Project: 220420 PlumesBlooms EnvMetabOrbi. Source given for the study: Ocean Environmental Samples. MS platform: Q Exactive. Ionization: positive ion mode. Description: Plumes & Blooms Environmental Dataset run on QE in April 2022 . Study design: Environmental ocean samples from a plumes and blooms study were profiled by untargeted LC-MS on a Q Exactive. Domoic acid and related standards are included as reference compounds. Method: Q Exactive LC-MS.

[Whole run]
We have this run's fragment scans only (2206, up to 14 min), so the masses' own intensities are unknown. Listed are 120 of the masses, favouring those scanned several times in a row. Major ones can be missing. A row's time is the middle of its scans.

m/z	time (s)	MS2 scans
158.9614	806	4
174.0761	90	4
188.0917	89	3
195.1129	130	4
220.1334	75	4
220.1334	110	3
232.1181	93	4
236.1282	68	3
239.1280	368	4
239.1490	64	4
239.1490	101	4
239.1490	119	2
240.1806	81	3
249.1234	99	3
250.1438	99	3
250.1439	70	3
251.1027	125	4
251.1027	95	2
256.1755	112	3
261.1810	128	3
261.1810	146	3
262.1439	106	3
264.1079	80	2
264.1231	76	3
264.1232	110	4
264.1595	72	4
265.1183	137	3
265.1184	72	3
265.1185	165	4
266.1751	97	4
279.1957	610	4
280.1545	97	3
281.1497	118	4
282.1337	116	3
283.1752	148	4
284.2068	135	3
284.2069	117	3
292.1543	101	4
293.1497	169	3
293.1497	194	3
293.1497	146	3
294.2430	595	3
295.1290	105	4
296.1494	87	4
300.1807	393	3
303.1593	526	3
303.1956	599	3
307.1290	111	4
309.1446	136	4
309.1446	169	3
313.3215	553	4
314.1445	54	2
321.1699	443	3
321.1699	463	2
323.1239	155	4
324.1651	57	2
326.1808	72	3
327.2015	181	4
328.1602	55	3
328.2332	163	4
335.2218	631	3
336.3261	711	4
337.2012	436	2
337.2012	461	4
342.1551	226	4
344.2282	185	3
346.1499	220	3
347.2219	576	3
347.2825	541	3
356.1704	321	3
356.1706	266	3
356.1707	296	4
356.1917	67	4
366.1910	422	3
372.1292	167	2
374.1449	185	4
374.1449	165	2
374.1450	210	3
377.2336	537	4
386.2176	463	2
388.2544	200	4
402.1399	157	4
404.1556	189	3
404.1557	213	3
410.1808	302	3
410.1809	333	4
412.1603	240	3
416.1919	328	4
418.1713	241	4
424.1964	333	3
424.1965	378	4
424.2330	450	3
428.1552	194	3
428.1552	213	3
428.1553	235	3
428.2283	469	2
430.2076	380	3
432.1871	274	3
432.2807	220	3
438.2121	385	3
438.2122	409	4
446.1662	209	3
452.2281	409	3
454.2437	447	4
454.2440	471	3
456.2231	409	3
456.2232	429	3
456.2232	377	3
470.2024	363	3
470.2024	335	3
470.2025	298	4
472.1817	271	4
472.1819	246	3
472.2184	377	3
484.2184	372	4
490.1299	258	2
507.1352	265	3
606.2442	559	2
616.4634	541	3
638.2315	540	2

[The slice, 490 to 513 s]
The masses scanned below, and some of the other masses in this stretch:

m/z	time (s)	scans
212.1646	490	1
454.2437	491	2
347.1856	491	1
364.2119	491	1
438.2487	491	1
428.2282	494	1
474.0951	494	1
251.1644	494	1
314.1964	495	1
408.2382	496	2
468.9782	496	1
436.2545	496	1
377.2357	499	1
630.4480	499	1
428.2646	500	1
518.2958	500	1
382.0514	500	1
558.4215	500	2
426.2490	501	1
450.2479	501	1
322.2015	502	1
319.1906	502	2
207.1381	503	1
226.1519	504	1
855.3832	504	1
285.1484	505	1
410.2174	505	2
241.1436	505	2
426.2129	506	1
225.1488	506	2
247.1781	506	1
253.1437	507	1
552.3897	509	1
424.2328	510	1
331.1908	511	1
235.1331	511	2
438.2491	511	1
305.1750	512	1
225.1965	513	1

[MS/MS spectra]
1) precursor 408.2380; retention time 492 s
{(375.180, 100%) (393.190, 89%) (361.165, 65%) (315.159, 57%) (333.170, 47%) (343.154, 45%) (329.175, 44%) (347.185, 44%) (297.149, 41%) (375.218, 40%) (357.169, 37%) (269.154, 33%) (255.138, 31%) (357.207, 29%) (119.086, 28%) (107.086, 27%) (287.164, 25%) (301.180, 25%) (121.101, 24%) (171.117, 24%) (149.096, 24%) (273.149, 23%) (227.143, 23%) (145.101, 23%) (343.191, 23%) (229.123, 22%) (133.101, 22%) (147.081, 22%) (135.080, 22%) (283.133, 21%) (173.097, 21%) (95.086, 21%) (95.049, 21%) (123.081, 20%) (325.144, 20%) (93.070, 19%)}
Best ion formula, uncertain: C22H34NO6+.
Peaks: 93.070: C7H9+ | 95.049: C6H7O+ | 95.086: C7H11+ | 107.086: C8H11+ | 119.086: C9H11+ | 121.101: C9H13+ | 123.081: C8H11O+ | 133.101: C10H13+ | 135.080: C9H11O+ | 145.101: C11H13+ | 147.081: C10H11O+ | 149.096: C10H13O+ | 171.117: C13H15+ | 173.097: C12H13O+ | 227.143: C16H19O+ | 229.123: C15H17O2+ | 273.149: C17H21O3+ | 287.164: C18H23O3+ | 297.149: C19H21O3+ | 301.180: C19H25O3+ | 315.159: C19H23O4+ | 329.175: C20H25O4+ | 333.170: C19H25O5+ (C3H9NO lost) | 343.191: C21H27O4+ | 347.185: C20H27O5+ (C2H7NO lost)

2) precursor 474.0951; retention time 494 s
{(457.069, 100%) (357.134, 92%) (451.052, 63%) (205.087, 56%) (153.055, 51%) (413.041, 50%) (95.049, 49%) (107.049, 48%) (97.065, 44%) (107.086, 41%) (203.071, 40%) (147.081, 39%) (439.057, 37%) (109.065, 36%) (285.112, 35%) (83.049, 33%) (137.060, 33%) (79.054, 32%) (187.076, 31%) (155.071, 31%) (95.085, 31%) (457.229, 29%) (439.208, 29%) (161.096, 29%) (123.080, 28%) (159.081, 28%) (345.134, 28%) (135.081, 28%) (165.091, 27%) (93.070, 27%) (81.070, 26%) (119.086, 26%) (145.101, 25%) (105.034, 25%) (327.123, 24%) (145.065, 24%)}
Best ion formula, uncertain: C23H21ClNO8+.
Peaks: 79.054: C6H7+ | 81.070: C6H9+ | 83.049: C5H7O+ | 93.070: C7H9+ | 95.049: C6H7O+ | 95.085: C7H11+ | 97.065: C6H9O+ | 105.034: C7H5O+ | 107.049: C7H7O+ | 107.086: C8H11+ | 109.065: C7H9O+ | 119.086: C9H11+ | 123.080: C8H11O+ | 135.081: C9H11O+ | 137.060: C8H9O2+ | 145.065: C10H9O+ | 145.101: C11H13+ | 147.081: C10H11O+ | 153.055: C8H9O3+ | 155.071: C8H11O3+ | 159.081: C11H11O+ | 161.096: C11H13O+ | 165.091: C10H13O2+ | 187.076: C12H11O2+ | 203.071: C12H11O3+ | 205.087: C12H13O3+ | 285.112: C17H17O4+ | 327.123: C19H19O5+ | 357.134: C20H21O6+ | 439.057: C23H16ClO7+ (H2O + NH3 lost) | 457.069: C23H18ClO8+ (NH3 lost)

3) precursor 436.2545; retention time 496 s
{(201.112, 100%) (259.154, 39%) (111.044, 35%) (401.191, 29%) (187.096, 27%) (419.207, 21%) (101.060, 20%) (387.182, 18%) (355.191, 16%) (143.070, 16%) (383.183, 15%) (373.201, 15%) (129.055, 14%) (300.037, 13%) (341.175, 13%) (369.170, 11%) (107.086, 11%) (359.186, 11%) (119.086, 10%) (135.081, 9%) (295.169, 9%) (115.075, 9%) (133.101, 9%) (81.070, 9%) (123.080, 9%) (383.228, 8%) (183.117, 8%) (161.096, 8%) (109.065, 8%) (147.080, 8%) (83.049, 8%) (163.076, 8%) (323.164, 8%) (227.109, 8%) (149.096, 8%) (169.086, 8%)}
Best ion formula, uncertain: C20H38NO9+.
Peaks: 81.070: C6H9+ | 83.049: C5H7O+ | 101.060: C5H9O2+ | 107.086: C8H11+ | 109.065: C7H9O+ | 111.044: C6H7O2+ | 115.075: C6H11O2+ | 119.086: C9H11+ | 123.080: C8H11O+ | 129.055: C6H9O3+ | 133.101: C10H13+ | 135.081: C9H11O+ | 143.070: C7H11O3+ | 147.080: C10H11O+ | 149.096: C10H13O+ | 161.096: C11H13O+ | 163.076: C10H11O2+ | 169.086: C9H13O3+ | 183.117: C14H15+ | 187.096: C9H15O4+ | 201.112: C10H17O4+ | 259.154: C13H23O5+ | 383.228: C17H35O9+ (C3H3N lost)

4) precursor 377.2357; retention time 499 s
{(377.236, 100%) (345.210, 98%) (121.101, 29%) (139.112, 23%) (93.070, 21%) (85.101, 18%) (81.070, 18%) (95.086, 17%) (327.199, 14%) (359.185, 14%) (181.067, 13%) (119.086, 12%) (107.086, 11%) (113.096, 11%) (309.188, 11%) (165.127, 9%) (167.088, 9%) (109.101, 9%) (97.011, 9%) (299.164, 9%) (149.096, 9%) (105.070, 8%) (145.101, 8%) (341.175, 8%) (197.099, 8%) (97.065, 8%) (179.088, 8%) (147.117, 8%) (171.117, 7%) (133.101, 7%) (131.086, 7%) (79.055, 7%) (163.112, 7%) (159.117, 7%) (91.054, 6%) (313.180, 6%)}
Precursor loses CH4O to 345.210. Low-mass fragments fit 171.117 C13H15+, 165.127 C11H17O+, 163.112 C11H15O+, 159.117 C12H15+, 149.096 C10H13O+, 147.117 C11H15+, 145.101 C11H13+, 139.112 C9H15O+, 133.101 C10H13+, 131.086 C10H11+, 121.101 C9H13+, 119.086 C9H11+, 113.096 C7H13O+, 109.101 C8H13+, 107.086 C8H11+, 105.070 C8H9+, 97.065 C6H9O+, 95.086 C7H11+, 93.070 C7H9+, 91.054 C7H7+, 85.101 C6H13+, 81.070 C6H9+, 79.055 C6H7+. Tentative formulas, best first: C19H37O5S+, score 0.38; C22H34ClN2O+, score 0.24. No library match.

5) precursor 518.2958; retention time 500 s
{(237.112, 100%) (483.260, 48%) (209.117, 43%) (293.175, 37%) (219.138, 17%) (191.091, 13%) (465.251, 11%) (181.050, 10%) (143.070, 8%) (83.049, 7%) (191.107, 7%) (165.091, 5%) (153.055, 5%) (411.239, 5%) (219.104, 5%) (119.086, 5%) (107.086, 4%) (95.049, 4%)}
Ion C25H44NO10+, likely [M+NH4]+ of C25H40O10; structure open.
Peaks: 83.049: C5H7O+ | 95.049: C6H7O+ | 107.086: C8H11+ | 119.086: C9H11+ | 143.070: C7H11O3+ | 153.055: C8H9O3+ | 165.091: C10H13O2+ | 181.050: C9H9O4+ | 191.091: C8H15O5+ | 191.107: C12H15O2+ | 209.117: C12H17O3+ | 219.138: C14H19O2+ | 237.112: C13H17O4+ | 293.175: C17H25O4+ | 411.239: C22H35O7+ | 483.260: C25H39O9+ (H2O + NH3 lost)

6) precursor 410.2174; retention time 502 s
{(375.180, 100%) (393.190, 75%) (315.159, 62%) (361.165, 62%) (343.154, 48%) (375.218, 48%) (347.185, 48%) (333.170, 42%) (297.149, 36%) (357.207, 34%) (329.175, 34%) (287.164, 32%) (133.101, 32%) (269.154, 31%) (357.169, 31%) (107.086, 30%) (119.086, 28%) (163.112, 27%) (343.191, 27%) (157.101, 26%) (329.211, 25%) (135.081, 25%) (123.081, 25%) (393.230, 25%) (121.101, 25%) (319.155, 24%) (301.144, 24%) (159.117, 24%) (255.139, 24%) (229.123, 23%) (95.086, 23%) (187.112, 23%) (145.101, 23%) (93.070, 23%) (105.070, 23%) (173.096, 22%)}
Ion C21H32NO7+, likely [M+NH4]+ of C21H28O7; structure open. A better scan would help confirm this.
Peaks: 93.070: C7H9+ | 95.086: C7H11+ | 105.070: C8H9+ | 107.086: C8H11+ | 119.086: C9H11+ | 121.101: C9H13+ | 123.081: C8H11O+ | 133.101: C10H13+ | 135.081: C9H11O+ | 145.101: C11H13+ | 157.101: C12H13+ | 159.117: C12H15+ | 163.112: C11H15O+ | 173.096: C12H13O+ | 187.112: C13H15O+ | 229.123: C15H17O2+ | 269.154: C18H21O2+ | 287.164: C18H23O3+ | 297.149: C19H21O3+ | 301.144: C18H21O4+ | 315.159: C19H23O4+ | 319.155: C18H23O5+ (C3H9NO2 lost) | 329.175: C20H25O4+ | 333.170: C19H25O5+ (C2H7NO2 lost) | 343.154: C20H23O5+ | 347.185: C20H27O5+ (CH5NO2 lost) | 357.169: C21H25O5+ (2 H2O + NH3 lost) | 361.165: C20H25O6+ | 375.180: C21H27O6+ (H2O + NH3 lost)

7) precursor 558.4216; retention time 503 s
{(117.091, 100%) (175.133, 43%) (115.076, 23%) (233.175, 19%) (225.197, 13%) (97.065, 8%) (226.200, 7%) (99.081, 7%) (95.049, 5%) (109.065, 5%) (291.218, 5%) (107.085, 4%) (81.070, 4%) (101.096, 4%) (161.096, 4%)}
Tentatively PPG (9), CC(O)COC(C)COC(C)COC(C)COC(C)COC(C)COC(C)COC(C)COC(C)CO (C27H56O10, [M+NH4]+). Class: Organooxygen compounds.
Structure candidates for C27H56O10 [M+NH4]+, most likely first: PPG (9), CC(O)COC(C)COC(C)COC(C)COC(C)COC(C)COC(C)COC(C)COC(C)CO 64% | not listed 36%
Peaks: 81.070: C6H9+ | 95.049: C6H7O+ | 97.065: C6H9O+ | 99.081: C6H11O+ | 101.096: C6H13O+ | 107.085: C8H11+ | 109.065: C7H9O+ | 115.076: C6H11O2+ | 117.091: C6H13O2+ | 161.096: C11H13O+ | 175.133: C9H19O3+ | 233.175: C12H25O4+ | 291.218: C15H31O5+

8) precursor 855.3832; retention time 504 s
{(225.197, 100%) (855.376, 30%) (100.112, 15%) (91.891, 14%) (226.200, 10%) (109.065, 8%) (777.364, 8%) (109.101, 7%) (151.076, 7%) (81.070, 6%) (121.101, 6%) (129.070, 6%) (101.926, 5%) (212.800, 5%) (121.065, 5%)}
Low-mass fragments fit 129.070 C10H9+, 109.101 C8H13+, 109.065 C7H9O+, 100.112 C6H14N+, 81.070 C6H9+. Formula: undetermined. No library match.

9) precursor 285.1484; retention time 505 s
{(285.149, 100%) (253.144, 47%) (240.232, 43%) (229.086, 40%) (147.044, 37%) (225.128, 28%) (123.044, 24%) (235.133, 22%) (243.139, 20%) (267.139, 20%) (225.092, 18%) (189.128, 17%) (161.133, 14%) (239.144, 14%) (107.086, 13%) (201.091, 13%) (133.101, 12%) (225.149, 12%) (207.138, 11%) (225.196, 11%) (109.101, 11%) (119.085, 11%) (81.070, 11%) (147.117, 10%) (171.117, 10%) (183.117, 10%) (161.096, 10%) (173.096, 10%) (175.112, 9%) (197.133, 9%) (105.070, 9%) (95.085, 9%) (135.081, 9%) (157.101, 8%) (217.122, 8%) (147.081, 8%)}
Ion formula C18H21O3+; adduct and structure open.
Peaks: 81.070: C6H9+ | 95.085: C7H11+ | 105.070: C8H9+ | 107.086: C8H11+ | 109.101: C8H13+ | 119.085: C9H11+ | 123.044: C7H7O2+ | 133.101: C10H13+ | 135.081: C9H11O+ | 147.044: C9H7O2+ | 147.081: C10H11O+ | 147.117: C11H15+ | 157.101: C12H13+ | 161.096: C11H13O+ | 161.133: C12H17+ | 171.117: C13H15+ | 173.096: C12H13O+ | 175.112: C12H15O+ | 183.117: C14H15+ | 189.128: C13H17O+ (C5H4O2 lost) | 197.133: C15H17+ (C3H4O3 lost) | 201.091: C13H13O2+ (C5H8O lost) | 217.122: C14H17O2+ (C4H4O lost) | 225.128: C16H17O+ (C2H4O2 lost) | 229.086: C14H13O3+ (C4H8 lost) | 235.133: C14H19O3+ (C4H2 lost) | 239.144: C17H19O+ (CH2O2 lost) | 243.139: C16H19O2+ (C2H2O lost) | 267.139: C18H19O2+ (H2O lost) | 285.149: C18H21O3+ (precursor)

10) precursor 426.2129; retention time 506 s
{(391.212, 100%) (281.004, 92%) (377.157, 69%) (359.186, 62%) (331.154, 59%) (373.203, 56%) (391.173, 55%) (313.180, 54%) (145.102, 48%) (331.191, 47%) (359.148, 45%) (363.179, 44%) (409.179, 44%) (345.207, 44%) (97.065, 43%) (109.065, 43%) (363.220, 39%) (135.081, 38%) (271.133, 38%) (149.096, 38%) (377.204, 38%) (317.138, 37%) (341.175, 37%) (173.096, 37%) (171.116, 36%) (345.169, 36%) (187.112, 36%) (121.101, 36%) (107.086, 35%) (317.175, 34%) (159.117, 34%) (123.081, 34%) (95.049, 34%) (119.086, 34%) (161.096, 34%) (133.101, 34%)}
Ion C21H32NO8+, likely [M+NH4]+ of C21H28O8; structure open. A better scan would help confirm this.
Peaks: 95.049: C6H7O+ | 97.065: C6H9O+ | 107.086: C8H11+ | 109.065: C7H9O+ | 119.086: C9H11+ | 121.101: C9H13+ | 123.081: C8H11O+ | 133.101: C10H13+ | 135.081: C9H11O+ | 145.102: C11H13+ | 149.096: C10H13O+ | 159.117: C12H15+ | 161.096: C11H13O+ | 171.116: C13H15+ | 173.096: C12H13O+ | 187.112: C13H15O+ | 313.180: C20H25O3+ | 317.138: C18H21O5+ | 317.175: C19H25O4+ | 331.154: C19H23O5+ | 331.191: C20H27O4+ (CH5NO4 lost) | 345.169: C20H25O5+ | 359.148: C20H23O6+

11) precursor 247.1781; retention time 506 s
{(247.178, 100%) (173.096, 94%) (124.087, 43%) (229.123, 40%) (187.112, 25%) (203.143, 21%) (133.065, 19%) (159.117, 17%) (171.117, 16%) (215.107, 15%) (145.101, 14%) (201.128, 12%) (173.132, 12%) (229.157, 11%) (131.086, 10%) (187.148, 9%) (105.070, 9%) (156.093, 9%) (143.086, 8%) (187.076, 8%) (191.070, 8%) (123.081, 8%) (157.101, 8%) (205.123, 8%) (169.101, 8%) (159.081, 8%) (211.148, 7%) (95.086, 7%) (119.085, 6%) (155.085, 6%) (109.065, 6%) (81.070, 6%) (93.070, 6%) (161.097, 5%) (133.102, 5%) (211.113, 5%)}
Ion formula C13H24N2NaO+; adduct and structure open. This ion alone may not settle the call.

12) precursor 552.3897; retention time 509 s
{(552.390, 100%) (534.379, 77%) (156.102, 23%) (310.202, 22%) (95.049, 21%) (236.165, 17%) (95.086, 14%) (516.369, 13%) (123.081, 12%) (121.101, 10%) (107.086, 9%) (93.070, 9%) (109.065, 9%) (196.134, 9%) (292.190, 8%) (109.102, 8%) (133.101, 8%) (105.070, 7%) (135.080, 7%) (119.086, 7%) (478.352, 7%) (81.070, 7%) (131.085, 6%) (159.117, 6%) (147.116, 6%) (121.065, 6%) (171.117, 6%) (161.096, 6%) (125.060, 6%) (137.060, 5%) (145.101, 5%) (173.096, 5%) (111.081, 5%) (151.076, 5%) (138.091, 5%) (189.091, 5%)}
Ion formula C31H54NO7+; adduct and structure open.
Peaks: 81.070: C6H9+ | 93.070: C7H9+ | 95.049: C6H7O+ | 95.086: C7H11+ | 105.070: C8H9+ | 107.086: C8H11+ | 109.065: C7H9O+ | 109.102: C8H13+ | 111.081: C7H11O+ | 119.086: C9H11+ | 121.065: C8H9O+ | 121.101: C9H13+ | 123.081: C8H11O+ | 125.060: C7H9O2+ | 131.085: C10H11+ | 133.101: C10H13+ | 135.080: C9H11O+ | 137.060: C8H9O2+ | 138.091: C8H12NO+ | 145.101: C11H13+ | 147.116: C11H15+ | 151.076: C9H11O2+ | 156.102: C8H14NO2+ | 159.117: C12H15+ | 161.096: C11H13O+ | 171.117: C13H15+ | 173.096: C12H13O+ | 189.091: C12H13O2+ | 196.134: C11H18NO2+ | 236.165: C14H22NO2+ | 310.202: C17H28NO4+ | 478.352: C28H48NO5+ (C3H6O2 lost) | 516.369: C31H50NO5+ (2 H2O lost) | 534.379: C31H52NO6+ (H2O lost) | 552.390: C31H54NO7+ (precursor)

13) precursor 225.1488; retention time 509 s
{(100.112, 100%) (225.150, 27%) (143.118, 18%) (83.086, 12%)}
Ion formula C13H21O3+; adduct and structure open. A better scan would help confirm this.

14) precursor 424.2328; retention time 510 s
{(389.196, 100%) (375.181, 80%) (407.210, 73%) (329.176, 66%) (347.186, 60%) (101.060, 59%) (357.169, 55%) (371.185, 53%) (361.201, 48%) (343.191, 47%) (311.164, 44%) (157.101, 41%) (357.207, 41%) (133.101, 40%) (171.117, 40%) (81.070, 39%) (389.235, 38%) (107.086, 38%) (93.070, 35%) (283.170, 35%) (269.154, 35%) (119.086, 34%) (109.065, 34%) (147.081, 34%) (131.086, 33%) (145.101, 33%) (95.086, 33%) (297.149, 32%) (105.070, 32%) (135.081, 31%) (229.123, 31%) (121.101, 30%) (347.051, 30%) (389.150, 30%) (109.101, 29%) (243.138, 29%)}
Ion C22H34NO7+, likely [M+NH4]+ of C22H30O7; structure open. A better scan would help confirm this.
Peaks: 81.070: C6H9+ | 93.070: C7H9+ | 95.086: C7H11+ | 101.060: C5H9O2+ | 105.070: C8H9+ | 107.086: C8H11+ | 109.065: C7H9O+ | 109.101: C8H13+ | 119.086: C9H11+ | 121.101: C9H13+ | 131.086: C10H11+ | 133.101: C10H13+ | 135.081: C9H11O+ | 145.101: C11H13+ | 147.081: C10H11O+ | 157.101: C12H13+ | 171.117: C13H15+ | 229.123: C15H17O2+ | 243.138: C16H19O2+ | 283.170: C19H23O2+ | 297.149: C19H21O3+ | 311.164: C20H23O3+ | 329.176: C20H25O4+ | 343.191: C21H27O4+ | 347.186: C20H27O5+ (C2H7NO2 lost) | 357.169: C21H25O5+ | 361.201: C21H29O5+ (CH5NO2 lost) | 371.185: C22H27O5+ (2 H2O + NH3 lost) | 375.181: C21H27O6+ | 389.196: C22H29O6+ (H2O + NH3 lost)

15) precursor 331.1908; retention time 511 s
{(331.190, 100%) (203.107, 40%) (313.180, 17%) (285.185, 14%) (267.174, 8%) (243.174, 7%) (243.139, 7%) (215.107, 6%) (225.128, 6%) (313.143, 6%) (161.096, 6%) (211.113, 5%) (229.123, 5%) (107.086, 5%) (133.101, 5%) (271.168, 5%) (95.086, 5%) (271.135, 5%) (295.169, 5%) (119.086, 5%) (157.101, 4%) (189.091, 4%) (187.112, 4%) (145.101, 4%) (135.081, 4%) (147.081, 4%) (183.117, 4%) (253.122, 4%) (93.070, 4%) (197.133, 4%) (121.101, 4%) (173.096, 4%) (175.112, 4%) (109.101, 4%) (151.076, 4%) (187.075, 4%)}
Ion formula C20H27O4+; adduct and structure open.
Peaks: 93.070: C7H9+ | 95.086: C7H11+ | 107.086: C8H11+ | 109.101: C8H13+ | 119.086: C9H11+ | 121.101: C9H13+ | 133.101: C10H13+ | 135.081: C9H11O+ | 145.101: C11H13+ | 147.081: C10H11O+ | 151.076: C9H11O2+ | 157.101: C12H13+ | 161.096: C11H13O+ | 173.096: C12H13O+ | 175.112: C12H15O+ | 183.117: C14H15+ | 187.075: C12H11O2+ | 187.112: C13H15O+ | 189.091: C12H13O2+ | 197.133: C15H17+ | 203.107: C13H15O2+ | 211.113: C15H15O+ | 215.107: C14H15O2+ | 225.128: C16H17O+ | 229.123: C15H17O2+ | 243.139: C16H19O2+ (C4H8O2 lost) | 243.174: C17H23O+ (C3H4O3 lost) | 253.122: C17H17O2+ | 267.174: C19H23O+ (CH2O2 + H2O lost) | 285.185: C19H25O2+ (CH2O2 lost) | 295.169: C20H23O2+ (2 H2O lost) | 313.180: C20H25O3+ (H2O lost) | 331.190: C20H27O4+ (precursor)

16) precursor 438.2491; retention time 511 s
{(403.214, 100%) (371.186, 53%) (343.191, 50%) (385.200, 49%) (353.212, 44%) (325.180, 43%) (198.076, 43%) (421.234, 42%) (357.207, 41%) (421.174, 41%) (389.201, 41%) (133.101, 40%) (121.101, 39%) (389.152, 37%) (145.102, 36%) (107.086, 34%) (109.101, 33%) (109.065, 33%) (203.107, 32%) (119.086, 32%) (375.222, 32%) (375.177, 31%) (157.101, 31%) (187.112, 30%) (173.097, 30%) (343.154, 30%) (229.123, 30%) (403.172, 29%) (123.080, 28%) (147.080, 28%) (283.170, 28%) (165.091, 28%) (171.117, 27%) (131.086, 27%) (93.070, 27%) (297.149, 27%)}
Ion formula C23H36NO7+; adduct and structure open.
Peaks: 93.070: C7H9+ | 107.086: C8H11+ | 109.065: C7H9O+ | 109.101: C8H13+ | 119.086: C9H11+ | 121.101: C9H13+ | 123.080: C8H11O+ | 131.086: C10H11+ | 133.101: C10H13+ | 145.102: C11H13+ | 147.080: C10H11O+ | 157.101: C12H13+ | 165.091: C10H13O2+ | 171.117: C13H15+ | 173.097: C12H13O+ | 187.112: C13H15O+ | 198.076: C9H12NO4+ | 203.107: C13H15O2+ | 229.123: C15H17O2+ | 325.180: C21H25O3+ | 343.154: C20H23O5+ | 343.191: C21H27O4+ | 357.207: C22H29O4+ | 371.186: C22H27O5+

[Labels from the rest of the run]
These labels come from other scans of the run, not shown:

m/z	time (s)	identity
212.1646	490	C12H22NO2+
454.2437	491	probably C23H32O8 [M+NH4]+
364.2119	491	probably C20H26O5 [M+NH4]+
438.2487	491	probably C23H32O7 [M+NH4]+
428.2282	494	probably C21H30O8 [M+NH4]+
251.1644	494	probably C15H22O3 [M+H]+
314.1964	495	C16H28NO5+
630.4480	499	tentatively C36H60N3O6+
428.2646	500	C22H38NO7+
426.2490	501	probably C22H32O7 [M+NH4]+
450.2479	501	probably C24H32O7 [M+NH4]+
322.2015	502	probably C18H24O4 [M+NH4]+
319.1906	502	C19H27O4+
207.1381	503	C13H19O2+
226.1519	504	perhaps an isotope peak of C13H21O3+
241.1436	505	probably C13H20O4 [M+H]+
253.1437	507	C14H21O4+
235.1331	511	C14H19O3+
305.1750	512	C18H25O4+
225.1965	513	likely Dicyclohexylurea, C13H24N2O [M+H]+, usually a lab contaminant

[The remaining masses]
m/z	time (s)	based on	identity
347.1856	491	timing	probably [M+H]+ of the molecule that gives 364.2119 (C20H26O5)
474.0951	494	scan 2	tentatively C23H21ClNO8+
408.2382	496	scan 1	tentatively C22H34NO6+
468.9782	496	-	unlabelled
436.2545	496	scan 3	tentatively C20H38NO9+
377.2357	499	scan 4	unlabelled
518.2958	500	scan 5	probably C25H40O10 [M+NH4]+
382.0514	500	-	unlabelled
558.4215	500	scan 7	tentatively PPG (9), C27H56O10 [M+NH4]+, usually a lab contaminant
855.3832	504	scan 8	unlabelled
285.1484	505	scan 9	C18H21O3+
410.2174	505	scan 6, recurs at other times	probably C21H28O7 [M+NH4]+ (perhaps background, or a peak's tail)
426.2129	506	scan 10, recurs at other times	probably C21H28O8 [M+NH4]+ (perhaps background, or a peak's tail)
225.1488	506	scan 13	probably C13H21O3+
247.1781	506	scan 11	probably C13H24N2NaO+
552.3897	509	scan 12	C31H54NO7+
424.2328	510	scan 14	probably C22H30O7 [M+NH4]+
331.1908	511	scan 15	C20H27O4+
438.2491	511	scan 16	C23H36NO7+

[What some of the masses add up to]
- At 491 s, 2 masses probably come from one molecule, C20H26O5: 364.2119 [M+NH4]+ and 347.1856 [M+H]+.